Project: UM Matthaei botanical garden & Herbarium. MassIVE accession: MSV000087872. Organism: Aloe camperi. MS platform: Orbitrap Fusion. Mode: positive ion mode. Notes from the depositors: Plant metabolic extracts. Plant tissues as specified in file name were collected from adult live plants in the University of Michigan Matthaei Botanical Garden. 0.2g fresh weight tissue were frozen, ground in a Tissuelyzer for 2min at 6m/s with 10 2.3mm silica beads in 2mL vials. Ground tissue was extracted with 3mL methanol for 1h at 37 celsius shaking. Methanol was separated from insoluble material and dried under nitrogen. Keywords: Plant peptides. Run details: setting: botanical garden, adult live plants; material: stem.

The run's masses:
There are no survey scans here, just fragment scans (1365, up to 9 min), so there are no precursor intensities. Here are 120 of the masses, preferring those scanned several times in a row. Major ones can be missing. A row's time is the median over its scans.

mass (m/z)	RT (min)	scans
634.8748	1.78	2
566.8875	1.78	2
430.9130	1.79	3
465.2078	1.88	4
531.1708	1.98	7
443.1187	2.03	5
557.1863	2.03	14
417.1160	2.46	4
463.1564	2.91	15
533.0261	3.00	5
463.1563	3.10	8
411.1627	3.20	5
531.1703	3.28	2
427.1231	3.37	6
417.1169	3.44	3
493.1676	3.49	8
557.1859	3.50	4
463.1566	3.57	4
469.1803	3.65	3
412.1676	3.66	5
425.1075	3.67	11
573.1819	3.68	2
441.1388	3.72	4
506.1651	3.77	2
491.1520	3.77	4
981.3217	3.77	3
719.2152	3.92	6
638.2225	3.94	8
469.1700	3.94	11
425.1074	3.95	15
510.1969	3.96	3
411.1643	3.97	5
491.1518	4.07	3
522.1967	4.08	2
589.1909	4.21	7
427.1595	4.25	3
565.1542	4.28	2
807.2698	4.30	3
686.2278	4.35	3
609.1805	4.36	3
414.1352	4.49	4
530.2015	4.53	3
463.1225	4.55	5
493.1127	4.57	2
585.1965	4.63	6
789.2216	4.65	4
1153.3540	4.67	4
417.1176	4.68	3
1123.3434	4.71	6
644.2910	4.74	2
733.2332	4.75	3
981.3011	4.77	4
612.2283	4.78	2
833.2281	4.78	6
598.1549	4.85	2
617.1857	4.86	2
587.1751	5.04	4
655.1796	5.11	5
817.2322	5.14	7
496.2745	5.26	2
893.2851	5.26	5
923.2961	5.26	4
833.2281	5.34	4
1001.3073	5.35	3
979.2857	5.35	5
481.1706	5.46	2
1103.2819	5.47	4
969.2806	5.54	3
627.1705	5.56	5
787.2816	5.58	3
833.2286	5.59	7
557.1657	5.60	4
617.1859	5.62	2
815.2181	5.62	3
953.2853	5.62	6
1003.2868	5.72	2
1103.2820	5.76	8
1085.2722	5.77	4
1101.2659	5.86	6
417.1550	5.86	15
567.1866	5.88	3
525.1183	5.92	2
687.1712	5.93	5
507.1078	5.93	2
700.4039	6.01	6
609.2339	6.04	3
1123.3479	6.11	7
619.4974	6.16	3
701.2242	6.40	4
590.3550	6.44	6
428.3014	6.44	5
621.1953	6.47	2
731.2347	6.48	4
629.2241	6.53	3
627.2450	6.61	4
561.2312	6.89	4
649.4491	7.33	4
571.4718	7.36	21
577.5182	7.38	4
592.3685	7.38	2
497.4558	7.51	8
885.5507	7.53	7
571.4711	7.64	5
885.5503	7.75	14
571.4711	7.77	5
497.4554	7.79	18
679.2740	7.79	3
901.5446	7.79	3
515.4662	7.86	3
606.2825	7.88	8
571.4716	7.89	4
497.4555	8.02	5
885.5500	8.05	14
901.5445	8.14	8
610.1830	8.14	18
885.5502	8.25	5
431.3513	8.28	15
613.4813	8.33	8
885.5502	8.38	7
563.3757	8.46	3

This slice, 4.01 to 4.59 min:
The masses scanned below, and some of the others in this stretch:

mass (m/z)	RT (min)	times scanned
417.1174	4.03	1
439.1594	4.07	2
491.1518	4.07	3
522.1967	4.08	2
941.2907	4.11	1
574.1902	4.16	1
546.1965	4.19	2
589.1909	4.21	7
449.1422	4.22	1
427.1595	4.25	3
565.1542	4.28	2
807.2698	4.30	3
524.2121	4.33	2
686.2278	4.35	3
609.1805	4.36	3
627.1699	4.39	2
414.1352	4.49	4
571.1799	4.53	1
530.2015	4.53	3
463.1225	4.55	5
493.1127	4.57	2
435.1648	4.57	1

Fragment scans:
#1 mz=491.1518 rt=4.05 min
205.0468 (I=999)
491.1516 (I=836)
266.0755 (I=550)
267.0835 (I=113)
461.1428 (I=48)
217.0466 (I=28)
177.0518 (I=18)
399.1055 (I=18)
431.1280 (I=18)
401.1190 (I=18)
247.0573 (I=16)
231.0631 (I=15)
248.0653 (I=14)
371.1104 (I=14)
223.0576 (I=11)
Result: Ion C22H28NaO11+, likely [M+Na]+ of C22H28O11; structure open. Confidence 0.98.
Chance of each structure for C22H28O11 [M+Na]+:
  COc1cc(C(=O)C(CO)Oc2c(OC)cc(C(O)C(O)CO)cc2OC)cc(OC)c1O (in silico), p=0.19
  none of these, p=0.81
Peaks:
  m/z 205.0468 C9H10NaO4+
  m/z 266.0755 C11H15NaO6+•
  m/z 267.0835 C11H16NaO6+
  m/z 461.1428 C21H26NaO10+ (CH2O lost)
  m/z 491.1516 C22H28NaO11+ precursor

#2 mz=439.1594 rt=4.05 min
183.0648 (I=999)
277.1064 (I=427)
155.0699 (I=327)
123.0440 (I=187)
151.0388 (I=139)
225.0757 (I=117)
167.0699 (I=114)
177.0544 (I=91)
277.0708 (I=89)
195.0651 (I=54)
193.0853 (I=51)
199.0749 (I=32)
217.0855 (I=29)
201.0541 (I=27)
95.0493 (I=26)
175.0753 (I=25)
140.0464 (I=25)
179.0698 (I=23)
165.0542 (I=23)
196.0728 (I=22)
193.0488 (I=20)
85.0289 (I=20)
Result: Ion C21H27O10+, likely [M+H]+ of C21H26O10; structure open. Confidence 0.95.
Chance of each structure for C21H26O10 [M+H]+:
  COc1cc(C(O)C(CO)Oc2c(OC)cc(C(=O)CO)cc2OC)cc(OC)c1O (in silico), p=0.19
  none of these, p=0.81
Peaks:
  m/z 123.0440 C7H7O2+
  m/z 151.0388 C8H7O3+
  m/z 155.0699 C8H11O3+
  m/z 167.0699 C9H11O3+
  m/z 177.0544 C10H9O3+
  m/z 183.0648 C9H11O4+
  m/z 193.0853 C11H13O3+
  m/z 195.0651 C10H11O4+
  m/z 225.0757 C11H13O5+
  m/z 277.0708 C14H13O6+
  m/z 277.1064 C15H17O5+

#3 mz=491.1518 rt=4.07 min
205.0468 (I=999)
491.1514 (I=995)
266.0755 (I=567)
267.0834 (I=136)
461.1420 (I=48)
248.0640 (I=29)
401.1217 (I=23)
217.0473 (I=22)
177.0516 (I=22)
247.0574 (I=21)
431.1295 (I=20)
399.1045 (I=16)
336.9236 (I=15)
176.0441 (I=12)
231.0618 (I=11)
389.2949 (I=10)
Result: Ion C22H28NaO11+, likely [M+Na]+ of C22H28O11; structure open. Confidence 0.98.
Chance of each structure for C22H28O11 [M+Na]+:
  COc1cc(C(=O)C(CO)Oc2c(OC)cc(C(O)C(O)CO)cc2OC)cc(OC)c1O (in silico), p=0.19
  none of these, p=0.81
Peaks:
  m/z 205.0468 C9H10NaO4+
  m/z 266.0755 C11H15NaO6+•
  m/z 267.0834 C11H16NaO6+
  m/z 461.1420 C21H26NaO10+ (CH2O lost)
  m/z 491.1514 C22H28NaO11+ precursor

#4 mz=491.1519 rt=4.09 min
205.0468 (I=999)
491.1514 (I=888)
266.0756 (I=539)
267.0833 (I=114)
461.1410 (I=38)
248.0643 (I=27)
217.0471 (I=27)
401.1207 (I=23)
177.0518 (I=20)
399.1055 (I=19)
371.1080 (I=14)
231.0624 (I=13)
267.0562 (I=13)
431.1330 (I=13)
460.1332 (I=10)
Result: Ion C22H28NaO11+, likely [M+Na]+ of C22H28O11; structure open. Confidence 0.98.
Chance of each structure for C22H28O11 [M+Na]+:
  COc1cc(C(=O)C(CO)Oc2c(OC)cc(C(O)C(O)CO)cc2OC)cc(OC)c1O (in silico), p=0.19
  none of these, p=0.81
Peaks:
  m/z 205.0468 C9H10NaO4+
  m/z 266.0756 C11H15NaO6+•
  m/z 267.0833 C11H16NaO6+
  m/z 491.1514 C22H28NaO11+ precursor

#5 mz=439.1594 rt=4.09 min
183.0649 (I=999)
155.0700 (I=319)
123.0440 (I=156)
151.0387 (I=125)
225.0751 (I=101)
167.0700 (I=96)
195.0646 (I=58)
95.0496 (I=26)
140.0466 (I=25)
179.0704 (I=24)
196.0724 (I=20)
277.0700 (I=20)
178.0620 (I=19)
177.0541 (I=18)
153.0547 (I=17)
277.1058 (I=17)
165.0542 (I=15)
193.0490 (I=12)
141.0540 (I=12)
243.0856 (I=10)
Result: Ion C21H27O10+, likely [M+H]+ of C21H26O10; structure open. Confidence 0.98.
Chance of each structure for C21H26O10 [M+H]+:
  COc1cc(C(O)C(CO)Oc2c(OC)cc(C(=O)CO)cc2OC)cc(OC)c1O (in silico), p=0.19
  none of these, p=0.81
Peaks:
  m/z 123.0440 C7H7O2+
  m/z 151.0387 C8H7O3+
  m/z 155.0700 C8H11O3+
  m/z 167.0700 C9H11O3+
  m/z 183.0649 C9H11O4+
  m/z 195.0646 C10H11O4+
  m/z 225.0751 C11H13O5+

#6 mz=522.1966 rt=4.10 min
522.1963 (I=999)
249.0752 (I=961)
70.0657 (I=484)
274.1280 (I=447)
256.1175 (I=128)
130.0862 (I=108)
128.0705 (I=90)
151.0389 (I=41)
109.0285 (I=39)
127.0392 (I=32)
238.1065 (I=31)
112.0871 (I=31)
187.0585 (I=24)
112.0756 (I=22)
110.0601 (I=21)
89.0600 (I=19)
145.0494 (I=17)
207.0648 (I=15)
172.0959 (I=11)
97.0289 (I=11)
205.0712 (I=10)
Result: Ion formula C25H32NO11+; adduct and structure open. This scan alone may not settle the call. Confidence 0.94.
Peaks:
  m/z 70.0657 C4H8N+
  m/z 109.0285 C6H5O2+
  m/z 128.0705 C6H10NO2+
  m/z 130.0862 C6H12NO2+
  m/z 151.0389 C8H7O3+
  m/z 249.0752 C13H13O5+
  m/z 256.1175 C12H18NO5+
  m/z 274.1280 C12H20NO6+
  m/z 522.1963 C25H32NO11+ precursor

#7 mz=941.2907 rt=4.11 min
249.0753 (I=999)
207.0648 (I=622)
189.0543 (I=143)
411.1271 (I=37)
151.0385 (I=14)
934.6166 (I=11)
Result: Tentative composition C42H53O24+. Confidence 0.74.
Peaks:
  m/z 189.0543 C11H9O3+
  m/z 207.0648 C11H11O4+
  m/z 249.0753 C13H13O5+

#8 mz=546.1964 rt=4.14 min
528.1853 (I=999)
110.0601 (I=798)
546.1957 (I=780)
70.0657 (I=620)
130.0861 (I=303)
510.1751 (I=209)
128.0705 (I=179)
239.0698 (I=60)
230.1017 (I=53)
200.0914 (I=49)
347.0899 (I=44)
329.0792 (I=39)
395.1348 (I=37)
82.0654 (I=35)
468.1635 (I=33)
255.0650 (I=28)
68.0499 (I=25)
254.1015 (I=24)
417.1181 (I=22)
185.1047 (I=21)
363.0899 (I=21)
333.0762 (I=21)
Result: Ion C27H32NO11+, likely [M+H]+ of C27H31NO11; structure open. Confidence 0.73.
Peaks:
  m/z 70.0657 C4H8N+
  m/z 110.0601 C6H8NO+
  m/z 128.0705 C6H10NO2+
  m/z 130.0861 C6H12NO2+
  m/z 200.0914 C9H14NO4+
  m/z 230.1017 C10H16NO5+
  m/z 239.0698 C15H11O3+
  m/z 510.1751 C27H28NO9+ (2 H2O lost)
  m/z 528.1853 C27H30NO10+ (H2O lost)
  m/z 546.1957 C27H32NO11+ precursor

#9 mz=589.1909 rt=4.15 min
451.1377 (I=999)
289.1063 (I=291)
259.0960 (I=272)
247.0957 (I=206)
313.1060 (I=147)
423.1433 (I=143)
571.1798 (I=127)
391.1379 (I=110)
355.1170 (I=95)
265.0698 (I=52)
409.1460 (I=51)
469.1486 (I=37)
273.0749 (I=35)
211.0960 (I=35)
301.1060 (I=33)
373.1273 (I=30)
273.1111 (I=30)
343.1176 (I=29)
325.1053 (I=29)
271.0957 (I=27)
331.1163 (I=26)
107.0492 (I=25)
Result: Ion C29H33O13+, likely [M+H]+ of C29H32O13; structure open. Confidence 0.81.
Peaks:
  m/z 247.0957 C14H15O4+
  m/z 259.0960 C15H15O4+
  m/z 265.0698 C13H13O6+
  m/z 289.1063 C16H17O5+
  m/z 313.1060 C18H17O5+
  m/z 355.1170 C20H19O6+
  m/z 391.1379 C20H23O8+
  m/z 409.1460 C27H21O4+
  m/z 423.1433 C24H23O7+
  m/z 451.1377 C25H23O8+
  m/z 571.1798 C29H31O12+ (H2O lost)

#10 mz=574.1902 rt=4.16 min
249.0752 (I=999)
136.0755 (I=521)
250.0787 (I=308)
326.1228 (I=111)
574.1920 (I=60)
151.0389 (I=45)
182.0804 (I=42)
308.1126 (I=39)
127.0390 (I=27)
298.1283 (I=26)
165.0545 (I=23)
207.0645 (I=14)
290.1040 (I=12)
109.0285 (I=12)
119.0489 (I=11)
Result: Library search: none. Ranked ion formulas (unconfirmed): C21H37NO15P+ 0.41; C26H33NNaO12+ 0.26; C28H32NO12+ 0.21.

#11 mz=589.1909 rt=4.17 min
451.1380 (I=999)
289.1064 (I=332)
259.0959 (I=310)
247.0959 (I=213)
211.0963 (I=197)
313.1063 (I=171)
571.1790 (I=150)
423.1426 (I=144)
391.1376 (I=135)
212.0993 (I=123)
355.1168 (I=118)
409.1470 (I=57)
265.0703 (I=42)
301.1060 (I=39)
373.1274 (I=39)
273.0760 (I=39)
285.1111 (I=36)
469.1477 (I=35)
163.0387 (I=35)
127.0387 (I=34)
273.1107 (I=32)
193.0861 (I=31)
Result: Ion C29H33O13+, likely [M+H]+ of C29H32O13; structure open. Confidence 0.80.
Peaks:
  m/z 211.0963 C11H15O4+
  m/z 247.0959 C14H15O4+
  m/z 259.0959 C15H15O4+
  m/z 265.0703 C13H13O6+
  m/z 289.1064 C16H17O5+
  m/z 313.1063 C18H17O5+
  m/z 355.1168 C20H19O6+
  m/z 391.1376 C20H23O8+
  m/z 423.1426 C24H23O7+
  m/z 451.1380 C25H23O8+
  m/z 571.1790 C29H31O12+ (H2O lost)

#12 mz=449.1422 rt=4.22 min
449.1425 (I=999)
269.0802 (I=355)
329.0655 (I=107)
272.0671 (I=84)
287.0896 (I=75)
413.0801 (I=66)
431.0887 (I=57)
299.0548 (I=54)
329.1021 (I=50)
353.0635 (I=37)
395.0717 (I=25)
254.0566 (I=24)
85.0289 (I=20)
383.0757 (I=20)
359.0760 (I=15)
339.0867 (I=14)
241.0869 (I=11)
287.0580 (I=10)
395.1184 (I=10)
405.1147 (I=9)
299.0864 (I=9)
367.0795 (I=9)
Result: Ion formula C20H26NaO10+; adduct and structure open. This ion alone may not settle the call.

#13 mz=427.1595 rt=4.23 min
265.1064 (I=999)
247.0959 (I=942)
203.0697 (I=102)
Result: Ion C20H27O10+, likely [M+H]+ of C20H26O10; structure open. Confidence 0.95.
Peaks:
  m/z 203.0697 C12H11O3+
  m/z 247.0959 C14H15O4+
  m/z 265.1064 C14H17O5+

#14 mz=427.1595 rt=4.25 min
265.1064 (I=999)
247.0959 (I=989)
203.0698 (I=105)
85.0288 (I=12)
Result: Ion C20H27O10+, likely [M+H]+ of C20H26O10; structure open. Confidence 0.95.
Peaks:
  m/z 203.0698 C12H11O3+
  m/z 247.0959 C14H15O4+
  m/z 265.1064 C14H17O5+

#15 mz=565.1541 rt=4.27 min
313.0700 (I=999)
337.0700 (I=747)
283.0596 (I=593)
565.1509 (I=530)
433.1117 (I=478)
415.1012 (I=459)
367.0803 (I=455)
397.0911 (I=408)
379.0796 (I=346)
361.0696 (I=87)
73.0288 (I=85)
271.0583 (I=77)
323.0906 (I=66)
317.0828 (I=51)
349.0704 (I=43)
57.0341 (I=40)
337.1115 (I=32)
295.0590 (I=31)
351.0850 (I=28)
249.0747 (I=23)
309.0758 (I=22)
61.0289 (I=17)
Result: Putatively Isovitexin 2''-O-arabinoside (C26H28O14, [M+H]+): O=c1cc(-c2ccc(O)cc2)oc2cc(O)c(C3OC(CO)C(O)C(O)C3OC3OCC(O)C(O)C3O)c(O)c12 A positional isomer or stereoisomer could give the same spectrum.
Peaks:
  m/z 57.0341 C3H5O+
  m/z 61.0289 C2H5O2+
  m/z 73.0288 C3H5O2+
  m/z 283.0596 C16H11O5+
  m/z 295.0590 C17H11O5+
  m/z 313.0700 C17H13O6+
  m/z 323.0906 C19H15O5+
  m/z 337.0700 C19H13O6+
  m/z 351.0850 C20H15O6+
  m/z 367.0803 C20H15O7+
  m/z 397.0911 C21H17O8+
  m/z 415.1012 C21H19O9+
  m/z 433.1117 C21H21O10+
  m/z 565.1509 C26H29O14+ precursor

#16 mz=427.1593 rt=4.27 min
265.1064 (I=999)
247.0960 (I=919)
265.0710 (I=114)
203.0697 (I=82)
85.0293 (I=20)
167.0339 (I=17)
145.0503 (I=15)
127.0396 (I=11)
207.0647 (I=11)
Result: Ion C20H27O10+, likely [M+H]+ of C20H26O10; structure open. Confidence 0.95.
Peaks:
  m/z 203.0697 C12H11O3+
  m/z 247.0960 C14H15O4+
  m/z 265.0710 C13H13O6+
  m/z 265.1064 C14H17O5+

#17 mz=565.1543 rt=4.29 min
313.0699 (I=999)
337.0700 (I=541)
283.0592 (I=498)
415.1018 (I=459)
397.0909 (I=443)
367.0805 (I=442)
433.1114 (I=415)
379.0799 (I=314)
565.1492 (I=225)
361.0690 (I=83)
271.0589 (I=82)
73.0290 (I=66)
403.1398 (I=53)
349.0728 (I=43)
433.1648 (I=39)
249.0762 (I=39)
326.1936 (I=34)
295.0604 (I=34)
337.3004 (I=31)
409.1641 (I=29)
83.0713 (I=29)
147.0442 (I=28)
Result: Ion C26H29O14+, likely [M+H]+ of C26H28O14; structure open. Confidence 0.96.
Chance of each structure for C26H28O14 [M+H]+:
  O=c1cc(-c2ccc(O)cc2)oc2c(C3OC(CO)C(O)C(O)C3OC3OCC(O)C(O)C3O)c(O)cc(O)c12, p=0.34
  Isovitexin 2''-O-arabinoside, O=c1cc(-c2ccc(O)cc2)oc2cc(O)c(C3OC(CO)C(O)C(O)C3OC3OCC(O)C(O)C3O)c(O)c12, p=0.13
  none of these, p=0.53
Peaks:
  m/z 73.0290 C3H5O2+
  m/z 283.0592 C16H11O5+
  m/z 313.0699 C17H13O6+
  m/z 337.0700 C19H13O6+
  m/z 367.0805 C20H15O7+
  m/z 397.0909 C21H17O8+
  m/z 403.1398 C21H23O8+
  m/z 415.1018 C21H19O9+
  m/z 433.1114 C21H21O10+
  m/z 565.1492 C26H29O14+ precursor

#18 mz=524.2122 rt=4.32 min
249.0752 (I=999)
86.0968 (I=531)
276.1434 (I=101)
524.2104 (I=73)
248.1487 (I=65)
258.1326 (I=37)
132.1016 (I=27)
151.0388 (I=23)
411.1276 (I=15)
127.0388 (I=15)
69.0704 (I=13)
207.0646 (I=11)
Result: Tentative composition C25H34NO11+. This scan alone may not settle the call. Confidence 0.77.
Peaks:
  m/z 86.0968 C5H12N+
  m/z 248.1487 C11H22NO5+
  m/z 249.0752 C13H13O5+
  m/z 276.1434 C12H22NO6+
  m/z 524.2104 C25H34NO11+ precursor

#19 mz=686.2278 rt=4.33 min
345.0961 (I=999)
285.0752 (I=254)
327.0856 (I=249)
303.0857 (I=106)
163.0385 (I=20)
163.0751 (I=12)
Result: Ion C30H40NO17+, likely [M+NH4]+ of C30H36O17; structure open. Confidence 0.96.
Peaks:
  m/z 285.0752 C16H13O5+
  m/z 303.0857 C16H15O6+
  m/z 327.0856 C18H15O6+
  m/z 345.0961 C18H17O7+

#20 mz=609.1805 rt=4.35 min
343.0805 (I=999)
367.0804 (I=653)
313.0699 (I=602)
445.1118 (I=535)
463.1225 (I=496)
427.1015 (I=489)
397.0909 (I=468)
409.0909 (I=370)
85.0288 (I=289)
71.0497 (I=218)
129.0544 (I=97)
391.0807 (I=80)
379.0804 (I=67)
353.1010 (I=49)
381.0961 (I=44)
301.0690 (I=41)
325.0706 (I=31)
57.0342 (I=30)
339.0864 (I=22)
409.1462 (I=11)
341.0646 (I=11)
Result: Tentatively COc1cc(-c2cc(=O)c3c(O)c(C4OC(CO)C(O)C(O)C4OC4OC(C)C(O)C(O)C4O)c(O)cc3o2)ccc1O or a related isomer (C28H32O15, [M+H]+). Confidence 0.53. Likely class: Flavonoids.
Chance of each structure for C28H32O15 [M+H]+:
  COc1cc(-c2cc(=O)c3c(O)c(C4OC(CO)C(O)C(O)C4OC4OC(C)C(O)C(O)C4O)c(O)cc3o2)ccc1O, p=0.08
  COc1ccc(-c2cc(=O)c3c(O)c(C4OC(CO)C(O)C(O)C4OC4OC(C)C(O)C(O)C4O)c(O)cc3o2)cc1O (in silico), p=0.05
  COc1cc2oc(-c3ccc(O)c(O)c3)cc(=O)c2c(O)c1C1OC(CO)C(O)C(O)C1OC1OC(C)C(O)C(O)C1O, p=0.03
  none of these, p=0.84
Peaks:
  m/z 71.0497 C4H7O+
  m/z 85.0288 C4H5O2+
  m/z 129.0544 C6H9O3+
  m/z 313.0699 C17H13O6+
  m/z 343.0805 C18H15O7+
  m/z 353.1010 C20H17O6+
  m/z 367.0804 C20H15O7+
  m/z 381.0961 C21H17O7+
  m/z 397.0909 C21H17O8+
  m/z 427.1015 C22H19O9+
  m/z 445.1118 C22H21O10+
  m/z 463.1225 C22H23O11+

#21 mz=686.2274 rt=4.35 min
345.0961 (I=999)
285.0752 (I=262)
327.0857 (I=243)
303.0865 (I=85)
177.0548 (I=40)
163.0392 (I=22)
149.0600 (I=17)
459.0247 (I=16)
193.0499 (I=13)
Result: Ion C30H40NO17+, likely [M+NH4]+ of C30H36O17; structure open. Confidence 0.96.
Peaks:
  m/z 285.0752 C16H13O5+
  m/z 303.0865 C16H15O6+
  m/z 327.0857 C18H15O6+
  m/z 345.0961 C18H17O7+

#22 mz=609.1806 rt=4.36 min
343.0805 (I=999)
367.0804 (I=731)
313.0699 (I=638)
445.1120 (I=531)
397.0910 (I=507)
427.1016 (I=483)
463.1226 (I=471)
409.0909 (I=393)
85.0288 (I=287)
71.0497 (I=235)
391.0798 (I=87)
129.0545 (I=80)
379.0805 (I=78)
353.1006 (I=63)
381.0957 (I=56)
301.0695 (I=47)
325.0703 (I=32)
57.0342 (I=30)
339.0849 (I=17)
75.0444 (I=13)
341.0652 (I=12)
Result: Tentatively COc1cc(-c2cc(=O)c3c(O)c(C4OC(CO)C(O)C(O)C4OC4OC(C)C(O)C(O)C4O)c(O)cc3o2)ccc1O or a related isomer (C28H32O15, [M+H]+). Confidence 0.53.
Chance of each structure for C28H32O15 [M+H]+:
  COc1cc(-c2cc(=O)c3c(O)c(C4OC(CO)C(O)C(O)C4OC4OC(C)C(O)C(O)C4O)c(O)cc3o2)ccc1O, p=0.08
  COc1ccc(-c2cc(=O)c3c(O)c(C4OC(CO)C(O)C(O)C4OC4OC(C)C(O)C(O)C4O)c(O)cc3o2)cc1O (in silico), p=0.05
  COc1cc2oc(-c3ccc(O)c(O)c3)cc(=O)c2c(O)c1C1OC(CO)C(O)C(O)C1OC1OC(C)C(O)C(O)C1O, p=0.03
  none of these, p=0.84
Peaks:
  m/z 71.0497 C4H7O+
  m/z 85.0288 C4H5O2+
  m/z 129.0545 C6H9O3+
  m/z 301.0695 C16H13O6+
  m/z 313.0699 C17H13O6+
  m/z 343.0805 C18H15O7+
  m/z 353.1006 C20H17O6+
  m/z 367.0804 C20H15O7+
  m/z 381.0957 C21H17O7+
  m/z 397.0910 C21H17O8+
  m/z 427.1016 C22H19O9+
  m/z 445.1120 C22H21O10+
  m/z 463.1226 C22H23O11+

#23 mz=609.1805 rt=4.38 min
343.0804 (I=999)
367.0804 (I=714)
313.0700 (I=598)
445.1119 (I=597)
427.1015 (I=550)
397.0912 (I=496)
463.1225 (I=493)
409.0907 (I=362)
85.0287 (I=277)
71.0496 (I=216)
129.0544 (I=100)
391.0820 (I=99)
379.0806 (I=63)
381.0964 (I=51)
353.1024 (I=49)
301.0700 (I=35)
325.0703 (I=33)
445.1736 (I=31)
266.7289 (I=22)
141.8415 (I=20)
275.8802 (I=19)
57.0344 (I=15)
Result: Tentatively COc1cc(-c2cc(=O)c3c(O)c(C4OC(CO)C(O)C(O)C4OC4OC(C)C(O)C(O)C4O)c(O)cc3o2)ccc1O or a related isomer (C28H32O15, [M+H]+). Confidence 0.53.
Chance of each structure for C28H32O15 [M+H]+:
  COc1cc(-c2cc(=O)c3c(O)c(C4OC(CO)C(O)C(O)C4OC4OC(C)C(O)C(O)C4O)c(O)cc3o2)ccc1O, p=0.08
  COc1ccc(-c2cc(=O)c3c(O)c(C4OC(CO)C(O)C(O)C4OC4OC(C)C(O)C(O)C4O)c(O)cc3o2)cc1O (in silico), p=0.05
  COc1cc2oc(-c3ccc(O)c(O)c3)cc(=O)c2c(O)c1C1OC(CO)C(O)C(O)C1OC1OC(C)C(O)C(O)C1O, p=0.03
  none of these, p=0.84
Peaks:
  m/z 71.0496 C4H7O+
  m/z 85.0287 C4H5O2+
  m/z 129.0544 C6H9O3+
  m/z 313.0700 C17H13O6+
  m/z 343.0804 C18H15O7+
  m/z 353.1024 C20H17O6+
  m/z 367.0804 C20H15O7+
  m/z 381.0964 C21H17O7+
  m/z 397.0912 C21H17O8+
  m/z 427.1015 C22H19O9+
  m/z 445.1119 C22H21O10+
  m/z 463.1225 C22H23O11+

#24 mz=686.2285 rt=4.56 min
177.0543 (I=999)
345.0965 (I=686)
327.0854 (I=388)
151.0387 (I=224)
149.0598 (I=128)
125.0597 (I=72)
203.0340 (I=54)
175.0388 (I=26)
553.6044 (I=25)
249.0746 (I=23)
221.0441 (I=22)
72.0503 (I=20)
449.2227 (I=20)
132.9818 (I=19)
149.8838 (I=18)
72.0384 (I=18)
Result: Ion C30H40NO17+, likely [M+NH4]+ of C30H36O17; structure open. Confidence 0.92.
Peaks:
  m/z 125.0597 C7H9O2+
  m/z 149.0598 C9H9O2+
  m/z 151.0387 C8H7O3+
  m/z 177.0543 C10H9O3+
  m/z 203.0340 C11H7O4+
  m/z 327.0854 C18H15O6+
  m/z 345.0965 C18H17O7+

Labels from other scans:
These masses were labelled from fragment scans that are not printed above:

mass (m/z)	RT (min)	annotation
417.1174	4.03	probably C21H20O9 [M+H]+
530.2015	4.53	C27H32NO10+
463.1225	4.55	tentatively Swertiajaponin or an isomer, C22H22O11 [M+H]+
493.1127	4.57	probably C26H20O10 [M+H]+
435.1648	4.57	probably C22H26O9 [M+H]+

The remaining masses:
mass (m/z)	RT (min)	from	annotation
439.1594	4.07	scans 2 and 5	probably C21H26O10 [M+H]+
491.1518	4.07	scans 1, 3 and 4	probably C22H28O11 [M+Na]+
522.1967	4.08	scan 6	probably C25H32NO11+
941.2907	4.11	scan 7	tentatively C42H53O24+
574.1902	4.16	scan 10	unknown
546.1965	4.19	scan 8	probably C27H31NO11 [M+H]+
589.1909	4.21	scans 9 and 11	probably C29H32O13 [M+H]+
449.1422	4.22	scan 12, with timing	probably [M+Na]+ of the molecule that gives 427.1595 (C20H26O10)
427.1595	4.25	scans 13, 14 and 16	probably C20H26O10 [M+H]+
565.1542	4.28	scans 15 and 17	putatively Isovitexin 2''-O-arabinoside or an isomer, C26H28O14 [M+H]+
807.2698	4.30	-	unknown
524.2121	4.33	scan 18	tentatively C25H34NO11+
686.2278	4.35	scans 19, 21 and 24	probably C30H36O17 [M+NH4]+
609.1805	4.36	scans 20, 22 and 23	tentatively COc1cc(-c2cc(=O)c3c(O)c(C4OC(CO)C(O)C(O)C4OC4OC(C)C(O)C(O)C4O)c(O)cc3o2)ccc1O or an isomer, C28H32O15 [M+H]+
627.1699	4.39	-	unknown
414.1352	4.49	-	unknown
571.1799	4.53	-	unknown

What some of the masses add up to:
- At 4.25 min, 2 masses probably come from one molecule, C20H26O10: 427.1595 [M+H]+ and 449.1422 [M+Na]+.